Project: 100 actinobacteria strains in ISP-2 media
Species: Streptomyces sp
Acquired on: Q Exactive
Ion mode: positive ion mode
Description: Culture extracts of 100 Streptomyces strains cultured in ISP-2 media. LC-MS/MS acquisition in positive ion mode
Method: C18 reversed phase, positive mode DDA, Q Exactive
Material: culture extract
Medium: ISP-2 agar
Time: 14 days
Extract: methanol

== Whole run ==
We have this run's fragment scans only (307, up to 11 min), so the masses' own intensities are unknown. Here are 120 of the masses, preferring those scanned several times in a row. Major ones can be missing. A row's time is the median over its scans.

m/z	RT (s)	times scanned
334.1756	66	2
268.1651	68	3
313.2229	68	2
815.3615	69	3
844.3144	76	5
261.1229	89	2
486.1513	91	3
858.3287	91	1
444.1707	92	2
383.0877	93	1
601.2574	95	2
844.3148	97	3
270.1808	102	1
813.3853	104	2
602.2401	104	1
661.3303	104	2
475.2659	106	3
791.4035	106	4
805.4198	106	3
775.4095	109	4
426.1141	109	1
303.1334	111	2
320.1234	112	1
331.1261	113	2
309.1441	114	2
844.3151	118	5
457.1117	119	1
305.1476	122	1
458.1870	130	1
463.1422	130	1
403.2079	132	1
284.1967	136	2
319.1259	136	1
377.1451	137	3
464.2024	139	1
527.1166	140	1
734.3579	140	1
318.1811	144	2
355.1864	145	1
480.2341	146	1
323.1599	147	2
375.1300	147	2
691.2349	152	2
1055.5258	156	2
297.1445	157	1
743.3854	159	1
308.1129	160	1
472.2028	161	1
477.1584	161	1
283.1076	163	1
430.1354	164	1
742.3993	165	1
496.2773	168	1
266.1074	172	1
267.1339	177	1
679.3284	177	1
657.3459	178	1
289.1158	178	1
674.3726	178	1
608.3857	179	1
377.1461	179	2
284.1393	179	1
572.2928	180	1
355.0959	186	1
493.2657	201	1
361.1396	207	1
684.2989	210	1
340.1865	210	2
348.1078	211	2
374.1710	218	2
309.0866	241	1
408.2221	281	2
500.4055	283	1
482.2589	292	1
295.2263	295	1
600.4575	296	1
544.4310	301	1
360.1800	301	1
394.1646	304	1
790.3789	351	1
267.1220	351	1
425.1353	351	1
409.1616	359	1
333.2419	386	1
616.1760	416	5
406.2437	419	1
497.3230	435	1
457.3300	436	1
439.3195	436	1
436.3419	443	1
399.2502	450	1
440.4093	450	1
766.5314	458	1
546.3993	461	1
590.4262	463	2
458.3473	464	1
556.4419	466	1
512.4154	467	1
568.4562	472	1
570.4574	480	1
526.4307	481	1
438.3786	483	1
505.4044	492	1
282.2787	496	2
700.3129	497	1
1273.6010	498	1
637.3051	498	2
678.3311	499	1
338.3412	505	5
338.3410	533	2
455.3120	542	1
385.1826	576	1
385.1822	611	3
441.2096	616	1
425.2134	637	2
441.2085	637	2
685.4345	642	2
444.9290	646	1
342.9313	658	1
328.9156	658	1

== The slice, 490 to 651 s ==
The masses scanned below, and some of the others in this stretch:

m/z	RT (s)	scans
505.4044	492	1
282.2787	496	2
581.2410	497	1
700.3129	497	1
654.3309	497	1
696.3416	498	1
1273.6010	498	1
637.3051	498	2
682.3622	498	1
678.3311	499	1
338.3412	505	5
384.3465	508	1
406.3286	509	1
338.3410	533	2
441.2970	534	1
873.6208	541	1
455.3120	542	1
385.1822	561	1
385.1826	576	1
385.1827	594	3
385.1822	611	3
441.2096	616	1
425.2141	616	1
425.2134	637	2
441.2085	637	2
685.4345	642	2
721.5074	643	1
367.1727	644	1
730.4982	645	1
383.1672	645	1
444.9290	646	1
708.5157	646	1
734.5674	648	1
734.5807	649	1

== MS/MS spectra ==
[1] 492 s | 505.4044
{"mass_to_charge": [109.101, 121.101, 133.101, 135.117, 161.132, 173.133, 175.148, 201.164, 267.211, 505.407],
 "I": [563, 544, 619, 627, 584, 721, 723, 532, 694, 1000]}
Ion formula probably C35H53O2+. Another ion of the same compound would help confirm this.
Annotated peaks:
m/z 109.101 C8H13+
m/z 121.101 C9H13+
m/z 133.101 C10H13+
m/z 135.117 C10H15+
m/z 161.132 C12H17+
m/z 173.133 C13H17+
m/z 175.148 C13H19+
m/z 201.164 C15H21+
m/z 267.211 C20H27+
m/z 505.407 C35H53O2+ (precursor)

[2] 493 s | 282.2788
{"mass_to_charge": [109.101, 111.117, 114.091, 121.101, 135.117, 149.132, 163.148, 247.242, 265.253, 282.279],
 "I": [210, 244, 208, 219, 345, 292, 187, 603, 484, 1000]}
A weak lead: FA 18:1 amide, C18H35NO, [M+H]+.
Annotated peaks:
m/z 109.101 C8H13+
m/z 111.117 C8H15+
m/z 114.091 C6H12NO+
m/z 121.101 C9H13+
m/z 135.117 C10H15+
m/z 149.132 C11H17+
m/z 247.242 C18H31+ loss of H2O + NH3
m/z 265.253 C18H33O+ loss of NH3
m/z 282.279 C18H36NO+ (precursor)

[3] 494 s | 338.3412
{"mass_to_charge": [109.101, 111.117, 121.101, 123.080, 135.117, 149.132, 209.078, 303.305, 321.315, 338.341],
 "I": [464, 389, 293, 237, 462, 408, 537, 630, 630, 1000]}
A weak lead: FA 22:1 amide, C22H43NO, [M+H]+.
Annotated peaks:
m/z 109.101 C8H13+
m/z 111.117 C8H15+
m/z 121.101 C9H13+
m/z 123.080 C8H11O+
m/z 135.117 C10H15+
m/z 149.132 C11H17+
m/z 303.305 C22H39+ loss of H2O + NH3
m/z 321.315 C22H41O+ loss of NH3
m/z 338.341 C22H44NO+ (precursor)

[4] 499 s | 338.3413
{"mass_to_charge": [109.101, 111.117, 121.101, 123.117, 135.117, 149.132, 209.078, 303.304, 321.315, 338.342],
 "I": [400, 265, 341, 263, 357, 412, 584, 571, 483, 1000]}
A weak lead: FA 22:1 amide, C22H43NO, [M+H]+.
Annotated peaks:
m/z 109.101 C8H13+
m/z 111.117 C8H15+
m/z 121.101 C9H13+
m/z 123.117 C9H15+
m/z 135.117 C10H15+
m/z 149.132 C11H17+
m/z 303.304 C22H39+ loss of H2O + NH3
m/z 321.315 C22H41O+ loss of NH3
m/z 338.342 C22H44NO+ (precursor)

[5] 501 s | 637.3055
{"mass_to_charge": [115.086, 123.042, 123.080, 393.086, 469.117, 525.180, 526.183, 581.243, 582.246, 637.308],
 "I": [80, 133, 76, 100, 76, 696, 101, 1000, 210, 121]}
Precursor loses C4H8 to 581.243. Small ions: 115.086 C5H11N2O+. Formula: undetermined. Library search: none.

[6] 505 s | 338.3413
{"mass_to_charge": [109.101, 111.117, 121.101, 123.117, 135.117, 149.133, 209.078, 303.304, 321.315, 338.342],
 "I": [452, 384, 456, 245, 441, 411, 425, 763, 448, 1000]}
Level 3: C22H43NO | [M+H]+ | FA 22:1 amide or isomer. The chain is known only by its carbons and double bonds. (fatty acid amide).
Annotated peaks:
m/z 109.101 C8H13+
m/z 111.117 C8H15+
m/z 121.101 C9H13+
m/z 123.117 C9H15+
m/z 135.117 C10H15+
m/z 149.133 C11H17+
m/z 303.304 C22H39+ loss of H2O + NH3
m/z 321.315 C22H41O+ loss of NH3
m/z 338.342 C22H44NO+ (precursor)

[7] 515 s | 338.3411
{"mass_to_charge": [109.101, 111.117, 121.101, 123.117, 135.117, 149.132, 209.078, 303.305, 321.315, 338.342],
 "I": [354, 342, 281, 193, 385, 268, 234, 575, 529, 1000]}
[M+H]+ of C22H43NO. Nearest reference: FA 22:1 amide; the fit is partial. Compound class: fatty acid amide.
Annotated peaks:
m/z 109.101 C8H13+
m/z 111.117 C8H15+
m/z 121.101 C9H13+
m/z 123.117 C9H15+
m/z 135.117 C10H15+
m/z 149.132 C11H17+
m/z 303.305 C22H39+ loss of H2O + NH3
m/z 321.315 C22H41O+ loss of NH3
m/z 338.342 C22H44NO+ (precursor)

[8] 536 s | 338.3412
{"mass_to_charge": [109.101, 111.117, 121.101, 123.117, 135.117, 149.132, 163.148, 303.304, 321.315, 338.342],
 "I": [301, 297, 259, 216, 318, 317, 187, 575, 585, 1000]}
FA 22:1 amide, C22H43NO, [M+H]+ (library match). Compound class: fatty acid amide.
Annotated peaks:
m/z 109.101 C8H13+
m/z 111.117 C8H15+
m/z 121.101 C9H13+
m/z 123.117 C9H15+
m/z 135.117 C10H15+
m/z 149.132 C11H17+
m/z 163.148 C12H19+
m/z 303.304 C22H39+ loss of H2O + NH3
m/z 321.315 C22H41O+ loss of NH3
m/z 338.342 C22H44NO+ (precursor)

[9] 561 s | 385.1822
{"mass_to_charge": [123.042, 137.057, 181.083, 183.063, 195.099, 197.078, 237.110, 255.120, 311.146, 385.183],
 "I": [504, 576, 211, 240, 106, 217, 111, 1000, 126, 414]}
Ion formula probably C17H30NaO8+.
Annotated peaks:
m/z 123.042 C5H8NaO2+
m/z 137.057 C6H10NaO2+
m/z 181.083 C8H14NaO3+
m/z 183.063 C7H12NaO4+
m/z 195.099 C9H16NaO3+
m/z 197.078 C8H14NaO4+
m/z 237.110 C11H18NaO4+
m/z 255.120 C11H20NaO5+
m/z 311.146 C14H24NaO6+ loss of C3H6O2
m/z 385.183 C17H30NaO8+ (precursor)

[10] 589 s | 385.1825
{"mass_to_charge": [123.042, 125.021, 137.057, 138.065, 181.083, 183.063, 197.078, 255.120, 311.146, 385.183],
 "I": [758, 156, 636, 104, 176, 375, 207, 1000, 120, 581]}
Ion formula probably C17H30NaO8+.
Annotated peaks:
m/z 123.042 C5H8NaO2+
m/z 125.021 C4H6NaO3+
m/z 137.057 C6H10NaO2+
m/z 181.083 C8H14NaO3+
m/z 183.063 C7H12NaO4+
m/z 197.078 C8H14NaO4+
m/z 255.120 C11H20NaO5+
m/z 311.146 C14H24NaO6+ loss of C3H6O2
m/z 385.183 C17H30NaO8+ (precursor)

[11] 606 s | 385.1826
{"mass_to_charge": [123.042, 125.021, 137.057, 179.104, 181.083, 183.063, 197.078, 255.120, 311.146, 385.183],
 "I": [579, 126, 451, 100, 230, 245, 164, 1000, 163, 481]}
Ion formula probably C17H30NaO8+.
Annotated peaks:
m/z 123.042 C5H8NaO2+
m/z 125.021 C4H6NaO3+
m/z 137.057 C6H10NaO2+
m/z 179.104 C9H16NaO2+
m/z 181.083 C8H14NaO3+
m/z 183.063 C7H12NaO4+
m/z 197.078 C8H14NaO4+
m/z 255.120 C11H20NaO5+
m/z 311.146 C14H24NaO6+ loss of C3H6O2
m/z 385.183 C17H30NaO8+ (precursor)

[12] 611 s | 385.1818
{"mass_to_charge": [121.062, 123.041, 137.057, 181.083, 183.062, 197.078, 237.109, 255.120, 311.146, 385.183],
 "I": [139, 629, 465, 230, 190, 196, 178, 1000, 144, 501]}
Ion formula probably C17H30NaO8+.
Annotated peaks:
m/z 121.062 C6H10NaO+
m/z 123.041 C5H8NaO2+
m/z 137.057 C6H10NaO2+
m/z 181.083 C8H14NaO3+
m/z 183.062 C7H12NaO4+
m/z 197.078 C8H14NaO4+
m/z 237.109 C11H18NaO4+
m/z 255.120 C11H20NaO5+
m/z 311.146 C14H24NaO6+ loss of C3H6O2
m/z 385.183 C17H30NaO8+ (precursor)

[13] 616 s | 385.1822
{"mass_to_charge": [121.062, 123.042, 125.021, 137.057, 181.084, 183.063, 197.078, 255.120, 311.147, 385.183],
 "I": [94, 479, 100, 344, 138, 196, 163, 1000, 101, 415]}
Ion formula probably C17H30NaO8+.
Annotated peaks:
m/z 121.062 C6H10NaO+
m/z 123.042 C5H8NaO2+
m/z 125.021 C4H6NaO3+
m/z 137.057 C6H10NaO2+
m/z 181.084 C8H14NaO3+
m/z 183.063 C7H12NaO4+
m/z 197.078 C8H14NaO4+
m/z 255.120 C11H20NaO5+
m/z 311.147 C14H24NaO6+ loss of C3H6O2
m/z 385.183 C17H30NaO8+ (precursor)

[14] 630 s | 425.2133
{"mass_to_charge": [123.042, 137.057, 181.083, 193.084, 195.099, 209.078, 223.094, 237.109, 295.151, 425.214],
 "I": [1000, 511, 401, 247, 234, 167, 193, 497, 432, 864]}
Ion C20H34NaO8+, likely [M+Na]+ of C20H34O8; structure open.
Annotated peaks:
m/z 123.042 C5H8NaO2+
m/z 137.057 C6H10NaO2+
m/z 181.083 C8H14NaO3+
m/z 193.084 C9H14NaO3+
m/z 195.099 C9H16NaO3+
m/z 209.078 C9H14NaO4+
m/z 223.094 C10H16NaO4+
m/z 237.109 C11H18NaO4+
m/z 295.151 C14H24NaO5+
m/z 425.214 C20H34NaO8+ (precursor)

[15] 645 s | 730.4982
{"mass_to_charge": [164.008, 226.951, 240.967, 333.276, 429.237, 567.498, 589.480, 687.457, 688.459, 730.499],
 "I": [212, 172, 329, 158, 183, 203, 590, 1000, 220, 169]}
Probably PE 32:0;O, C37H74NO9P, as [M+Na]+.
Annotated peaks:
m/z 164.008 C2H8NNaO4P+
m/z 333.276 C20H38NaO2+
m/z 429.237 C20H39NaO6P+
m/z 589.480 C35H66NaO5+
m/z 687.457 C35H69NaO9P+ loss of C2H5N
m/z 730.499 C37H74NNaO9P+ (precursor)

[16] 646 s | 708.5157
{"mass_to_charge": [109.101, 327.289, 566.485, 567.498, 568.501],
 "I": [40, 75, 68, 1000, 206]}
Elutes with scan 15, and together they fit one molecule, C37H74NO9P, as [M+Na]+ there and [M+H]+ here. So this ion is probably C37H75NO9P+.
Annotated peaks:
m/z 109.101 C8H13+
m/z 327.289 C20H39O3+
m/z 567.498 C35H67O5+

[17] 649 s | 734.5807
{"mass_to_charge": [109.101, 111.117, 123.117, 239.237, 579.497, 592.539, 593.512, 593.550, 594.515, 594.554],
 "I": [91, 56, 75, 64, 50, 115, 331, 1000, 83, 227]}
Small ions: 123.117 C9H15+, 111.117 C8H15+, 109.101 C8H13+. Ranked ion formulas (unconfirmed): C39H81N3O7P+, score 0.16. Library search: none.

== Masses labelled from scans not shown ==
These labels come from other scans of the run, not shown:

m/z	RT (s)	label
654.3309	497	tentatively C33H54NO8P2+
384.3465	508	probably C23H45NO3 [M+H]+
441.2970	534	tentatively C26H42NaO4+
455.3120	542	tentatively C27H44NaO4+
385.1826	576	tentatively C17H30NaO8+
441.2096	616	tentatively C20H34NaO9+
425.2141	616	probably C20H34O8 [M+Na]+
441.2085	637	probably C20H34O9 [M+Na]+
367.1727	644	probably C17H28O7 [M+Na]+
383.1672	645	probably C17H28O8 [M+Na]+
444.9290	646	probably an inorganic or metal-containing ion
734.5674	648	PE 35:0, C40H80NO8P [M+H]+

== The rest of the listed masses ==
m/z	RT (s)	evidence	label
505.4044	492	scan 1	tentatively C35H53O2+
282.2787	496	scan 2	tentatively FA 18:1 amide, C18H35NO [M+H]+, usually a lab contaminant
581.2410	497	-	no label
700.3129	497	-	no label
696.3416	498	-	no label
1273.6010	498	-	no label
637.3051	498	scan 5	no label
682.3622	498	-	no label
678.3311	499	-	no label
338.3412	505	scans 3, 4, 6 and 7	tentatively FA 22:1 amide, C22H43NO [M+H]+, usually a lab contaminant
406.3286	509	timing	probably [M+Na]+ of the molecule that gives 384.3465 (C23H45NO3)
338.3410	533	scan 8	putatively FA 22:1 amide, C22H43NO [M+H]+, usually a lab contaminant
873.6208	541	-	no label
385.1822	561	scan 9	tentatively C17H30NaO8+
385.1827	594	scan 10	tentatively C17H30NaO8+
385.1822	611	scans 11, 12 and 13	tentatively C17H30NaO8+
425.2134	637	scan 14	probably C20H34O8 [M+Na]+
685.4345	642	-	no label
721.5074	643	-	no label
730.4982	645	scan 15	likely PE 32:0;O, C37H74NO9P [M+Na]+
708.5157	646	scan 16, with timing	probably [M+H]+ of the molecule that gives 730.4982 (likely PE 32:0;O)
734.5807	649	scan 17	no label

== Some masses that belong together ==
- At 508 s, 2 masses probably come from one molecule, C23H45NO3: 384.3465 [M+H]+ and 406.3286 [M+Na]+.
- At 645 s, 2 masses probably come from one molecule, likely PE 32:0;O (C37H74NO9P): 730.4982 [M+Na]+ and 708.5157 [M+H]+.